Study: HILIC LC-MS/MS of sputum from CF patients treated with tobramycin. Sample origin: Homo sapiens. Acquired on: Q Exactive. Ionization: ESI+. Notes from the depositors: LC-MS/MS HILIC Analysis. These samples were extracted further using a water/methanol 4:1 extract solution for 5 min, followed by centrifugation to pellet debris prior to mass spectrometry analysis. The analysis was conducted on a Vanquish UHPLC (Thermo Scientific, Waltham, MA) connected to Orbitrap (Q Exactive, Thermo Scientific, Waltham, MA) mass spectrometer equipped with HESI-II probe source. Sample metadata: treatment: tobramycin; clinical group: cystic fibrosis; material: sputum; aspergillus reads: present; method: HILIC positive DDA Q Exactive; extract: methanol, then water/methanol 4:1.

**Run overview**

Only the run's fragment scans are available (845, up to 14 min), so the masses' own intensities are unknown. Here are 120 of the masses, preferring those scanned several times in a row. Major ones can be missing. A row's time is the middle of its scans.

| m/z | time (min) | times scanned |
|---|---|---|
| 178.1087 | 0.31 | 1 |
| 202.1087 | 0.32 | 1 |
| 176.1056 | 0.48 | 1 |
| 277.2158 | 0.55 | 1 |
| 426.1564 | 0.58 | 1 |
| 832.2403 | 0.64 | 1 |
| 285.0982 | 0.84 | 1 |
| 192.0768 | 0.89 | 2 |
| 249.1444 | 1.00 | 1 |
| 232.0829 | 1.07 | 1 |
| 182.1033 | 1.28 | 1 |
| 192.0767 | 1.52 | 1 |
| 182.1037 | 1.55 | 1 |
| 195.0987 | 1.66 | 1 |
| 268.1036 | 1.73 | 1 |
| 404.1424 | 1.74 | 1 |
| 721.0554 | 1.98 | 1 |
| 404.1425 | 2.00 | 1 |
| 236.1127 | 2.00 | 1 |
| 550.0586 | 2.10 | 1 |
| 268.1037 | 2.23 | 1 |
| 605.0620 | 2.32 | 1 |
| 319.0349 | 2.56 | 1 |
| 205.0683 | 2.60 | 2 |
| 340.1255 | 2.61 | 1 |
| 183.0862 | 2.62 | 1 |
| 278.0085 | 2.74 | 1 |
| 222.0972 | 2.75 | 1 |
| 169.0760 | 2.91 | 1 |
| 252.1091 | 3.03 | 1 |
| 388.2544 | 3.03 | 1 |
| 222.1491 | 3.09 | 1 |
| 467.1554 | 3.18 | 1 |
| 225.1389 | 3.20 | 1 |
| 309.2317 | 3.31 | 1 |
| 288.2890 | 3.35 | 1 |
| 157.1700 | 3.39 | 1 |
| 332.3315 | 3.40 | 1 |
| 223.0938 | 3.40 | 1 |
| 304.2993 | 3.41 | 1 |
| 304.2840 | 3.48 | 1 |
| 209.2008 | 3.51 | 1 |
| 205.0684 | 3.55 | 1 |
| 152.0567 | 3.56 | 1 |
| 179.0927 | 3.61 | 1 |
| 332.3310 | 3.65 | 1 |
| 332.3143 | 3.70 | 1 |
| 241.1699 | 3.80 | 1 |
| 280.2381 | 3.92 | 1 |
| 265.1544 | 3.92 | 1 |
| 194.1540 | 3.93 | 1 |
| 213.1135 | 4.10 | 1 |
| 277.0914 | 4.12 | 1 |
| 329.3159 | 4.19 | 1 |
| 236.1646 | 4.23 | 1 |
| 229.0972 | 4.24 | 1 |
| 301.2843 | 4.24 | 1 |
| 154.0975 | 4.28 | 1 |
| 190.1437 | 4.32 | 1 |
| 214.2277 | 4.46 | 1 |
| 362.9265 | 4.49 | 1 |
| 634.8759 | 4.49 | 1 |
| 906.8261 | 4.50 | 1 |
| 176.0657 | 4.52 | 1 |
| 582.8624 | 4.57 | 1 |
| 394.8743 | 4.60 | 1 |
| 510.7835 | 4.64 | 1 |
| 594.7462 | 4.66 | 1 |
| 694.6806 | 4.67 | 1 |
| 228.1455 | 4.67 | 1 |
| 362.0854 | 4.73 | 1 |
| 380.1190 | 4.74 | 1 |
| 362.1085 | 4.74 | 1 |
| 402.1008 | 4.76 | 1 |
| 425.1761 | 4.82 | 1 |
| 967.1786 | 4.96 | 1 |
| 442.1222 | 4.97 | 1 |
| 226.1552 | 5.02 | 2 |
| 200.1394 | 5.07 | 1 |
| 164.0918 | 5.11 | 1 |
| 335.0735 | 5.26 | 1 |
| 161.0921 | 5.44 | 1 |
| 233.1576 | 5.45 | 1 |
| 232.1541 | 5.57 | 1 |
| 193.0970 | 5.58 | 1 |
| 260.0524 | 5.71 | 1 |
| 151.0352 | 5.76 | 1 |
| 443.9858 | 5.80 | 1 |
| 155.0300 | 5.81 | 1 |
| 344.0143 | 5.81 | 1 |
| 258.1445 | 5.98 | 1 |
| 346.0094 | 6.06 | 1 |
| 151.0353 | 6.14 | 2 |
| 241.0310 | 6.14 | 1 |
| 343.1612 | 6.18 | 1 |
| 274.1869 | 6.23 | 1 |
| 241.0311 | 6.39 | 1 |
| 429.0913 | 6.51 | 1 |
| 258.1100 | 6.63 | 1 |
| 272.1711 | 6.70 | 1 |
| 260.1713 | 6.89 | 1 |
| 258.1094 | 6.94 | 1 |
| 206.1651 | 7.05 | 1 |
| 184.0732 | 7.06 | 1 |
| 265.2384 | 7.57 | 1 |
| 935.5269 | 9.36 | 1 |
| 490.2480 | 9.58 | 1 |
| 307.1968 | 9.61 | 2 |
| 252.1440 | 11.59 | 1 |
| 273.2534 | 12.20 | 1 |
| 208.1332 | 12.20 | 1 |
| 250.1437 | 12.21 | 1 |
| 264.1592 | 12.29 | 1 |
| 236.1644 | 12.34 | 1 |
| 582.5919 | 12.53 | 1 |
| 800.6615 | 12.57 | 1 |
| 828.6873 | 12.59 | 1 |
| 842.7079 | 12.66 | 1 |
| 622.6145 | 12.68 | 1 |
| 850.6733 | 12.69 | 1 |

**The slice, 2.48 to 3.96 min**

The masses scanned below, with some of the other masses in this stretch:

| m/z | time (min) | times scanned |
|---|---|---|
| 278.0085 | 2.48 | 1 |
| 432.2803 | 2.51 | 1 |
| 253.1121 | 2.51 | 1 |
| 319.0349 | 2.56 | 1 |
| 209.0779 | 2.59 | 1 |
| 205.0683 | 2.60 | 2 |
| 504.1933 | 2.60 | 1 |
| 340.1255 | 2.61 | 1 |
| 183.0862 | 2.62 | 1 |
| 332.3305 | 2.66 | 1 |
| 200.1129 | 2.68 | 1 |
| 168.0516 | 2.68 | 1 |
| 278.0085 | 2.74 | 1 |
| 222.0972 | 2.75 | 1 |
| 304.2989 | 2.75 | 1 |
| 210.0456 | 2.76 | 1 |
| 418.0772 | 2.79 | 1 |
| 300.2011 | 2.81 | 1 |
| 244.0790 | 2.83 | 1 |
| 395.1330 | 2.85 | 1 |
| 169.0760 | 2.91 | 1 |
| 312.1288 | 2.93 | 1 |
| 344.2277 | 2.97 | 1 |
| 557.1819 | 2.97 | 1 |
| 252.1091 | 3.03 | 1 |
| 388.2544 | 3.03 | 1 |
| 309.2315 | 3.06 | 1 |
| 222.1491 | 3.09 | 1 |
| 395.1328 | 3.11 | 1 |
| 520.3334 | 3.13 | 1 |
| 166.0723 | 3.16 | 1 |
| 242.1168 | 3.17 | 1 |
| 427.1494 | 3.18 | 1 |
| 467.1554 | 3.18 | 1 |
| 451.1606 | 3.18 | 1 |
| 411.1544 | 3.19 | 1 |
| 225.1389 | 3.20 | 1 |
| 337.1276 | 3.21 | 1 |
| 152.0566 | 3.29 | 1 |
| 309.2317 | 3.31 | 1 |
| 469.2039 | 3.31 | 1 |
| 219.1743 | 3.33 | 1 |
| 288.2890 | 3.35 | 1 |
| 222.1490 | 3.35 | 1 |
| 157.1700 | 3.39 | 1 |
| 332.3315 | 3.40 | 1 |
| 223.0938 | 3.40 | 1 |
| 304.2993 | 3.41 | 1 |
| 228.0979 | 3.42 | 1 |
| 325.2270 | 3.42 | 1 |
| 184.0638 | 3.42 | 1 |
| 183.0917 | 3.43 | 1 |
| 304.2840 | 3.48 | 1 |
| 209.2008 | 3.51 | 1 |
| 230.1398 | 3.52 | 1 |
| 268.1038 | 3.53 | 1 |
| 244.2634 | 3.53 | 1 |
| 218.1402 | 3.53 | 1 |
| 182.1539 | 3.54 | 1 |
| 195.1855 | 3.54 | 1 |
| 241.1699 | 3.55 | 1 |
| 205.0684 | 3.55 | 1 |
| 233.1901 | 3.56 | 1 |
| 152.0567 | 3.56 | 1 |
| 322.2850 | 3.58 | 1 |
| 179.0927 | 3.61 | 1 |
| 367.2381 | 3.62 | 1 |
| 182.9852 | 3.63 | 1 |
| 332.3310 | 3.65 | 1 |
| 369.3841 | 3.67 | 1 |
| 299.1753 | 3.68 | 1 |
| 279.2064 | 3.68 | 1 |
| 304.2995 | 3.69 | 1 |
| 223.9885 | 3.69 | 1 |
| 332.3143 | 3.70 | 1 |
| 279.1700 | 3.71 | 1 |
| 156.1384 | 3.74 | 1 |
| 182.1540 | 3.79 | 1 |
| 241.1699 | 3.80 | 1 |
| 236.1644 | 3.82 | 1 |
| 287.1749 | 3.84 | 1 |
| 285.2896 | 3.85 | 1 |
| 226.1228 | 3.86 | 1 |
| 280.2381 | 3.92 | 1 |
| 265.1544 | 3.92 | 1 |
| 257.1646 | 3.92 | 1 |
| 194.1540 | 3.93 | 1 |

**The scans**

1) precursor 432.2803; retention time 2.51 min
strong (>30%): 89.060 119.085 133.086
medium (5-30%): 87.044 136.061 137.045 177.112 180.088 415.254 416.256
Ion formula C18H42NO10+; adduct and structure open. Class: Organooxygen compounds.
Peak assignments:
  87.044 C4H7O2+
  89.060 C4H9O2+
  119.085 C9H11+
  133.086 C6H13O3+
  137.045 C4H9O5+
  177.112 C8H17O4+
  415.254 C18H39O10+

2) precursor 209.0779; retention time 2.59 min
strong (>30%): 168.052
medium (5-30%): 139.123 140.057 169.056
Ion formula probably C7H9N6O2+. Another ion of the same compound would help confirm this.
Peak assignments:
  168.052 C5H6N5O2+

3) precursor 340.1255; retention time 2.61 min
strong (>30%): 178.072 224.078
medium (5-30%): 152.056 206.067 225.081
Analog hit: N2-(S)-Propano-deoxyguanosine | CC1CC(O)n2c(nc3c(ncn3C3CC(O)C(CO)O3)c2=O)N1 | [M+H]+ | delta +1.9793 | +O -CH2. Ion C13H18N5O6+, neutral C13H17N5O6.
Peak assignments:
  152.056 C5H6N5O+
  178.072 C7H8N5O+
  206.067 C8H8N5O2+
  224.078 C8H10N5O3+

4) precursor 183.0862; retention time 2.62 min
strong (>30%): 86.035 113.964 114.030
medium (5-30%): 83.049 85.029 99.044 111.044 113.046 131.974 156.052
Ion formula C6H15O6+; adduct and structure open.

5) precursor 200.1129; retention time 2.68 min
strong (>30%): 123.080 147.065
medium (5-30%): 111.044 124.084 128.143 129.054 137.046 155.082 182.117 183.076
Ion formula C6H18NO6+; adduct and structure open. Much of the strong signal is not assigned to this ion.

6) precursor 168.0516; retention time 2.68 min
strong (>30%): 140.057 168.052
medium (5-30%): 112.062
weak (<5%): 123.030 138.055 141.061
Ion formula C5H6N5O2+; adduct and structure open. Class: Imidazopyrimidines.
Peak assignments:
  123.030 C4H3N4O+
  168.052 C5H6N5O2+ precursor

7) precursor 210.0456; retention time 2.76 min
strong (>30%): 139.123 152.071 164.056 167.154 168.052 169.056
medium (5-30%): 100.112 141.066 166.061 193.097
Low-mass fragments fit 164.056 C6H6N5O+.

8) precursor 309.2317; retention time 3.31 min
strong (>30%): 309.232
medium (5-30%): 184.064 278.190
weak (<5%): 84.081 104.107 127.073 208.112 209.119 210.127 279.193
Neutral losses: CH5N to 278.190. Low-mass fragments fit 104.107 C5H14NO+, 84.081 C5H10N+. Often a marker: 104.107 (choline), 84.081 (lysine or pipecolate immonium); isomers are possible.

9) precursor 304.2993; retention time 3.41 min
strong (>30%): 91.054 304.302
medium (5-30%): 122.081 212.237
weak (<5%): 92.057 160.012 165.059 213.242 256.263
Ranked ion formulas (unconfirmed): C21H38N+ 0.44. Low-mass fragments fit 91.054 C7H7+. Often a marker: 91.054 (benzyl or tropylium); isomers are possible.

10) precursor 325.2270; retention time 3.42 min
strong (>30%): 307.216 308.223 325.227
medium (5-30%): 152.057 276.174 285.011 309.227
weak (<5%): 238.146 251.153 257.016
Neutral losses: H2O to 307.216.

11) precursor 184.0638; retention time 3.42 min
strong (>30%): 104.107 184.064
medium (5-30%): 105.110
[M+H]+ of C5H13NO4S, probably choline sulfate, C[N+](C)(C)CCOS(=O)(=O)[O-]. Class: Organic sulfuric acids and derivatives. This scan alone may not settle the call.
Peak assignments:
  104.107 C5H14NO+ choline
  184.064 C5H14NO4S+ precursor
Chance of each structure for C5H13NO4S [M+H]+:
  choline sulfate, C[N+](C)(C)CCOS(=O)(=O)[O-]: 78%
  none of these: 22%

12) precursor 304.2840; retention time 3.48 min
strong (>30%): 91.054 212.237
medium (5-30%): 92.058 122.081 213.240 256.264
Likely formula C17H37NO3 ([M+H]+, ion C17H38NO3+).
Peak assignments:
  91.054 C7H7+
  122.081 C4H12NO3+
  212.237 C14H30N+
  256.264 C16H34NO+
Chance of each structure:
  CCCCCCCCCCCCCNCC(O)C(O)CO as [M+H]+ (in silico): 14%
  2,3-dihydroxypropoxy-dodecyl-dimethylazanium, CCCCCCCCCCCC[N+](C)(C)OCC(O)CO as [M]+: 4%
  none of these: 82%

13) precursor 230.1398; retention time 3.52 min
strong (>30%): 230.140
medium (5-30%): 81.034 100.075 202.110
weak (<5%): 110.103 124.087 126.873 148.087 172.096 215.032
Ion formula probably C12H16N5+. This scan alone may not settle the call.

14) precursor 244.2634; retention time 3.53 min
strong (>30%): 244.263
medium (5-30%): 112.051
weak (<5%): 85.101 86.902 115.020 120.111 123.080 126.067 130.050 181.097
Low-mass fragments fit 85.101 C6H13+.

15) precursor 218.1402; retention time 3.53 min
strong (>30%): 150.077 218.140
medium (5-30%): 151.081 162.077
Likely formula C11H15N5 ([M+H]+, ion C11H16N5+).
Peak assignments:
  150.077 C6H8N5+
  162.077 C7H8N5+
  218.140 C11H16N5+ precursor
Chance of each structure for C11H15N5 [M+H]+:
  9-methyl-N-(3-methylbut-2-enyl)purin-6-amine, CC(C)=CCNc1ncnc2c1ncn2C: 26%
  N-methyl-N-(3-methylbut-2-enyl)-7H-purin-6-amine, CC(C)=CCN(C)c1ncnc2nc[nH]c12: 11%
  CC(C)=CCNc1ncnc2c1cnn2C: 8%
  7-methyl-N-(3-methylbut-2-enyl)purin-6-amine, CC(C)=CCNc1ncnc2ncn(C)c12: 7%
  none of these: 48%

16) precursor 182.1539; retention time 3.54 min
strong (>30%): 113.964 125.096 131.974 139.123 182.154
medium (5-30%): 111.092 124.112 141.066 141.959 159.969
Likely formula C11H19NO ([M+H]+, ion C11H20NO+). Much of the strong signal is not assigned to this ion.

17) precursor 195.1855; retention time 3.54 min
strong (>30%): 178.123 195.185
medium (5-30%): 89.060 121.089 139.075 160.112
Not annotated.

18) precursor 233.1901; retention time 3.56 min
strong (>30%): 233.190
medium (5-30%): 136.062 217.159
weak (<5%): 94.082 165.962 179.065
Likely formula C16H24O ([M+H]+, ion C16H25O+).
Peak assignments:
  217.159 C15H21O+
  233.190 C16H25O+ precursor
Chance of each structure for C16H24O [M+H]+:
  1-(2,6,6-Trimethyl-2-cyclohexen-1-yl)-1,6-heptadien-3-one, C=CCCC(=O)C=CC1C(C)=CCCC1(C)C: 26%
  4-[(4-tert-butylphenyl)methyl]oxane, CC(C)(C)c1ccc(CC2CCOCC2)cc1: 3%
  none of these: 71%

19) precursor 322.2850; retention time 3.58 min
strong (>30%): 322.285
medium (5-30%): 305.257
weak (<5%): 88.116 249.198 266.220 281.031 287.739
Ion formula C19H36N3O+; adduct and structure open. This scan alone may not settle the call.

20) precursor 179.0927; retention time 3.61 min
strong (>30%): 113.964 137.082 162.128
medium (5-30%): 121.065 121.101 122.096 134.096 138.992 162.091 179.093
Neutral losses: C2H2O to 137.082. Low-mass fragments fit 137.082 C6H9N4+, 134.096 C9H12N+, 122.096 C8H12N+, 121.101 C9H13+, 121.065 C8H9O+.

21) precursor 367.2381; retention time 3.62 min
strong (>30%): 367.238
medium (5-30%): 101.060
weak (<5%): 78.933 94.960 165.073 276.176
[M+H]+ of C23H30N2O2; probably Fumigaclavine C, C=CC(C)(C)c1[nH]c2cccc3c2c1CC1C3C(OC(C)=O)C(C)CN1C or a near isomer. This scan alone may not settle the call.
Peak assignments:
  101.060 C5H9O2+
  276.176 C20H22N+
  367.238 C23H31N2O2+ precursor
Chance of each structure for C23H30N2O2 [M+H]+:
  Fumigaclavine C, C=CC(C)(C)c1[nH]c2cccc3c2c1CC1C3C(OC(C)=O)C(C)CN1C: 47%
  none of these: 53%

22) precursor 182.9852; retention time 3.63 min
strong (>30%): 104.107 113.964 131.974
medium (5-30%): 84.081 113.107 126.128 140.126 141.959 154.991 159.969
Likely inorganic or metal-containing ion.

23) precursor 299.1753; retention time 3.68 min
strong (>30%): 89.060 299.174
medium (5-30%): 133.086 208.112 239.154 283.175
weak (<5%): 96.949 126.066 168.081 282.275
Neutral losses: C2H4O2 to 239.154, C3H9NO2 to 208.112. Low-mass fragments fit 89.060 C4H9O2+. Often a marker: 89.060 (polyethylene glycol unit); isomers are possible.

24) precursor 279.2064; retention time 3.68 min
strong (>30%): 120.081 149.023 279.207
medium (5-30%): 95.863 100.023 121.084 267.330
Ion formula probably C16H27N2O2+. This scan alone may not settle the call.
Peak assignments:
  120.081 C8H10N+
  279.207 C16H27N2O2+ precursor

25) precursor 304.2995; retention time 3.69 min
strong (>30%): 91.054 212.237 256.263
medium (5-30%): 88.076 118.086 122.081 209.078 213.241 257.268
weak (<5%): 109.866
Ion formula probably C21H38N+.
Peak assignments:
  91.054 C7H7+
  212.237 C14H30N+

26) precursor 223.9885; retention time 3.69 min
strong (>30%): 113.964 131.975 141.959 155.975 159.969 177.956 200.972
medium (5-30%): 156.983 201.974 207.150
Likely inorganic or metal-containing ion.

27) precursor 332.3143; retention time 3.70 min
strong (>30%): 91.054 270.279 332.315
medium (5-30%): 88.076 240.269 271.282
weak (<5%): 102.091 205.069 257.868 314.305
Low-mass fragments fit 91.054 C7H7+, 88.076 C4H10NO+. Often a marker: 91.054 (benzyl or tropylium); isomers are possible.

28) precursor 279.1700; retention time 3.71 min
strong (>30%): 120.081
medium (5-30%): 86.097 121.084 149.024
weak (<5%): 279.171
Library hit: H-Phe-Leu-OH; C15H22N2O3; [M+H]+; CC(C)CC(NC(=O)C(N)Cc1ccccc1)C(=O)O. Alternative with the same formula: Phenylalanylisoleucine (CCC(C)C(NC(=O)C(N)Cc1ccccc1)C(=O)O). Compound class: Carboxylic acids and derivatives.
Peak assignments:
  86.097 C5H12N+
  120.081 C8H10N+
  279.171 C15H23N2O3+ precursor

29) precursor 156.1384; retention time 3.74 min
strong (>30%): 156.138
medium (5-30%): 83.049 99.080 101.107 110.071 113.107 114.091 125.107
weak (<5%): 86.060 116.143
Likely formula C9H17NO ([M+H]+, ion C9H18NO+).

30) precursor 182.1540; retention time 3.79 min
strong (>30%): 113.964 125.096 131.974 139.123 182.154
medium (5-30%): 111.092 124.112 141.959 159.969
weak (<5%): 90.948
Likely formula C11H19NO ([M+H]+, ion C11H20NO+). Much of the strong signal is not assigned to this ion.

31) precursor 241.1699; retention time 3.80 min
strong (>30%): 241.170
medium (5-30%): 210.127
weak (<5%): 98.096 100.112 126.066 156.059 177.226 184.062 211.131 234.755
Tentatively Festuclavine, CC1CC2c3cccc4[nH]cc(c34)CC2N(C)C1 (C16H20N2, [M+H]+).

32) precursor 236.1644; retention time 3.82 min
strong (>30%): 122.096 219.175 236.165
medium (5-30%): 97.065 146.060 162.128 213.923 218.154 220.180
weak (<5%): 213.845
Likely formula C14H21NO2 ([M+H]+, ion C14H22NO2+).
Peak assignments:
  97.065 C6H9O+
  122.096 C8H12N+
  162.128 C11H16N+
  218.154 C14H20NO+
  236.165 C14H22NO2+ precursor

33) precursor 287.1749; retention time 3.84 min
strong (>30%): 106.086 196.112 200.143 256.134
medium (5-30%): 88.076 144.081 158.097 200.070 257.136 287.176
Likely formula C17H22N2O2 ([M+H]+, ion C17H23N2O2+).
Peak assignments:
  88.076 C4H10NO+
  106.086 C4H12NO2+
  144.081 C10H10N+
  158.097 C11H12N+
  196.112 C14H14N+
  200.070 C12H10NO2+
  200.143 C14H18N+
  256.134 C16H18NO2+
  287.176 C17H23N2O2+ precursor
Chance of each structure for C17H22N2O2 [M+H]+:
  CNC(Cc1c[nH]c2cccc(CC=C(C)C)c12)C(=O)O: 27%
  CC(C)=CCC12CC(C(=O)O)N(C)C1Nc1ccccc12 (in silico): 5%
  none of these: 68%

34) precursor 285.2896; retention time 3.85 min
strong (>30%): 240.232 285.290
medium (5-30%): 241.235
Likely formula C17H36N2O ([M+H]+, ion C17H37N2O+). This scan alone may not settle the call.
Peak assignments:
  240.232 C15H30NO+
  285.290 C17H37N2O+ precursor
Chance of each structure for C17H36N2O [M+H]+:
  N-[2-(dimethylamino)ethyl]tridecanamide, CCCCCCCCCCCCC(=O)NCCN(C)C: 31%
  N-[3-(Dimethylamino)propyl]dodecanamide, CCCCCCCCCCCC(=O)NCCCN(C)C: 14%
  N-[3-(ethylamino)propyl]dodecanamide, CCCCCCCCCCCC(=O)NCCCNCC: 6%
  none of these: 49%

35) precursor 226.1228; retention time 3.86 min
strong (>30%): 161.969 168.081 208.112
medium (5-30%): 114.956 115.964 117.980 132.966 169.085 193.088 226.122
Ion formula C15H16NO+; adduct and structure open.
Peak assignments:
  168.081 C12H10N+
  193.088 C14H11N+•
  208.112 C15H14N+
  226.122 C15H16NO+ precursor
Chance of each structure for C15H15NO [M+H]+:
  4-phenyl-4-pyridin-2-ylbutan-2-one, CC(=O)CC(c1ccccc1)c1ccccn1: 13%
  none of these: 87%

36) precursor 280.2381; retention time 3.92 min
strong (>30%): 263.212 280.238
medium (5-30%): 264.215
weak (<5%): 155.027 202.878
Likely formula C16H29N3O ([M+H]+, ion C16H30N3O+).
Peak assignments:
  263.212 C16H27N2O+
  280.238 C16H30N3O+ precursor

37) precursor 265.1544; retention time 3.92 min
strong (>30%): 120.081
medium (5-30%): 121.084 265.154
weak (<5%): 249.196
Likely formula C14H20N2O3 ([M+H]+, ion C14H21N2O3+). Class: Carboxylic acids and derivatives.
Peak assignments:
  120.081 C8H10N+
  265.154 C14H21N2O3+ precursor

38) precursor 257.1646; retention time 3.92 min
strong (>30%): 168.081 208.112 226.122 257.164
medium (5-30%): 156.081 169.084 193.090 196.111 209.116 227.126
Level 2: Chanoclavine-I | C16H20N2O | [M+H]+ | CNC1Cc2c[nH]c3cccc(c23)C1C=C(C)CO No standard was run, so an isomer is possible. Belongs to Alkaloids and derivatives / Ergoline and derivatives.
Peak assignments:
  156.081 C11H10N+
  168.081 C12H10N+
  196.111 C14H14N+
  208.112 C15H14N+
  226.122 C15H16NO+
  257.164 C16H21N2O+ precursor

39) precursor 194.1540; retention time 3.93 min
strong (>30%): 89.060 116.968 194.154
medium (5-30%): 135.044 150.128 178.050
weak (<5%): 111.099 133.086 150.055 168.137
Low-mass fragments fit 150.128 C10H16N+.

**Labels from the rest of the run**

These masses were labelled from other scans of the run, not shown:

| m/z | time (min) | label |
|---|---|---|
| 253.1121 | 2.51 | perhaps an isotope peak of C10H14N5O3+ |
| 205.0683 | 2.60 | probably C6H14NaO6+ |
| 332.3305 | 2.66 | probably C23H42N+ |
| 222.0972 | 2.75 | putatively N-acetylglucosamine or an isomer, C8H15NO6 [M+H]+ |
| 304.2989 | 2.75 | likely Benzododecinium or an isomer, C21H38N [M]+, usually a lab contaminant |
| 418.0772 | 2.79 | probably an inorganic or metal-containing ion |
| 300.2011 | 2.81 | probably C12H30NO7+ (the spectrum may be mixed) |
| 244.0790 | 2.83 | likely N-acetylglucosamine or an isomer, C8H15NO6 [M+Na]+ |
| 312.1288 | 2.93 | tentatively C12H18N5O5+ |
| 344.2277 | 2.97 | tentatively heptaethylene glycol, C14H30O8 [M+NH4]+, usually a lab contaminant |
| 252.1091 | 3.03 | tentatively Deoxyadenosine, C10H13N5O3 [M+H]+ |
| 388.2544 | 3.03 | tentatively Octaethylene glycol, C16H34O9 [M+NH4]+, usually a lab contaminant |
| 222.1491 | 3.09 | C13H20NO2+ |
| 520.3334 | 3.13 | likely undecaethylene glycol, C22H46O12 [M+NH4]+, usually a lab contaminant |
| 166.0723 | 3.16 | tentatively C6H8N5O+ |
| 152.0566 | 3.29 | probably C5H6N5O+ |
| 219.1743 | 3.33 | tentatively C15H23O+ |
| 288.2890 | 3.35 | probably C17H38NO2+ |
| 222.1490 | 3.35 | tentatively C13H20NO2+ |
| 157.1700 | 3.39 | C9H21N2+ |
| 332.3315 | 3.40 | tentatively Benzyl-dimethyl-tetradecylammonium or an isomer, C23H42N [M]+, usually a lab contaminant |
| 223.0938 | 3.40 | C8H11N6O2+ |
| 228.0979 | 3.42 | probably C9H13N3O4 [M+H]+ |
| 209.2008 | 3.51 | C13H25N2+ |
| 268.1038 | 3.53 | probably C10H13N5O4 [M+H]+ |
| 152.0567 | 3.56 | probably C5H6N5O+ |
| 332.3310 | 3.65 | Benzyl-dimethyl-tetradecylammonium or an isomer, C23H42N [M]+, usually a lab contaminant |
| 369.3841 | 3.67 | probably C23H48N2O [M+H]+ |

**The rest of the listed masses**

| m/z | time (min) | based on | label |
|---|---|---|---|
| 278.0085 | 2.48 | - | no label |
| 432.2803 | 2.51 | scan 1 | C18H42NO10+ |
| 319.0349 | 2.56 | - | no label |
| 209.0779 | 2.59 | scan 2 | tentatively C7H9N6O2+ |
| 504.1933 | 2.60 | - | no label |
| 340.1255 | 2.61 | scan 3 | probably C13H17N5O6 [M+H]+ |
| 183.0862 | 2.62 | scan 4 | probably C6H15O6+ |
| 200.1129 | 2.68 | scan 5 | probably C6H18NO6+ (the spectrum may be mixed) |
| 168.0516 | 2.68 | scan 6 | C5H6N5O2+ |
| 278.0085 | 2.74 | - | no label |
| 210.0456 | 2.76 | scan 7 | no label |
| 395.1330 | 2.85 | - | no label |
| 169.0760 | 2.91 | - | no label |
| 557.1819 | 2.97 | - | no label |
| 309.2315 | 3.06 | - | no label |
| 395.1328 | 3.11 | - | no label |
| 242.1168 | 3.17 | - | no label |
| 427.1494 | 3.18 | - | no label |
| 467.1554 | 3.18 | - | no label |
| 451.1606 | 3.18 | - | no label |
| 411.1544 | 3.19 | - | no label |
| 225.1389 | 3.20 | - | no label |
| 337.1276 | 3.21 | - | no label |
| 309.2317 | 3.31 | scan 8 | no label |
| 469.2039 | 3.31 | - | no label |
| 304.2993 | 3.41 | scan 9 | no label |
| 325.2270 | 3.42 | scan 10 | no label |
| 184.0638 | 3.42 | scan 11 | likely choline sulfate, C5H13NO4S [M+H]+ |
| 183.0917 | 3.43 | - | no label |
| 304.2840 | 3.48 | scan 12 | probably C17H37NO3 [M+H]+ |
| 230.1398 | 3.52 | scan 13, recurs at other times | tentatively C12H16N5+ (perhaps background, or a peak's tail) |
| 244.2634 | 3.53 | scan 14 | no label |
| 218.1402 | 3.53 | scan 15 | probably C11H15N5 [M+H]+ |
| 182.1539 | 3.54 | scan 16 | probably C11H19NO [M+H]+ (the spectrum may be mixed) |
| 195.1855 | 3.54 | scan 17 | no label |
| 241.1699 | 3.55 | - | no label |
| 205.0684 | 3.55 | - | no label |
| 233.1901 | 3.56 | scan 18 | probably C16H24O [M+H]+ |
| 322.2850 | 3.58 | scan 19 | probably C19H36N3O+ |
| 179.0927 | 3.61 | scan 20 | no label |
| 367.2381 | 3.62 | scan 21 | likely Fumigaclavine C or an isomer, C23H30N2O2 [M+H]+ |
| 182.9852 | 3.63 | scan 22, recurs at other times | probably an inorganic or metal-containing ion (perhaps background, or a peak's tail) |
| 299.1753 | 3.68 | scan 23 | no label |
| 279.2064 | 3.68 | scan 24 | tentatively C16H27N2O2+ |
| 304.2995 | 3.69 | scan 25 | tentatively C21H38N+ |
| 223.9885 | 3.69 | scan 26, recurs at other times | probably an inorganic or metal-containing ion (perhaps background, or a peak's tail) |
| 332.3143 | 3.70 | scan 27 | no label |
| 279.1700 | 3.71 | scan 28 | putatively H-Phe-Leu-OH or an isomer, C15H22N2O3 [M+H]+ |
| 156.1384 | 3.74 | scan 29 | probably C9H17NO [M+H]+ |
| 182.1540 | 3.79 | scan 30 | probably C11H19NO [M+H]+ (the spectrum may be mixed) |
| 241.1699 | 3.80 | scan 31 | tentatively Festuclavine, C16H20N2 [M+H]+ |
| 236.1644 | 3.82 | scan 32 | probably C14H21NO2 [M+H]+ |
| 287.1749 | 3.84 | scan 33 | probably C17H22N2O2 [M+H]+ |
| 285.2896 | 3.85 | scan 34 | probably C17H36N2O [M+H]+ |
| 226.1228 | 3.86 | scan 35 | C15H16NO+ |
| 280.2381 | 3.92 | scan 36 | probably C16H29N3O [M+H]+ |
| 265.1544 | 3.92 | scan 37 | probably C14H20N2O3 [M+H]+ |
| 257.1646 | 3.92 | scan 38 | putatively Chanoclavine-I, C16H20N2O [M+H]+ |
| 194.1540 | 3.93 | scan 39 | no label |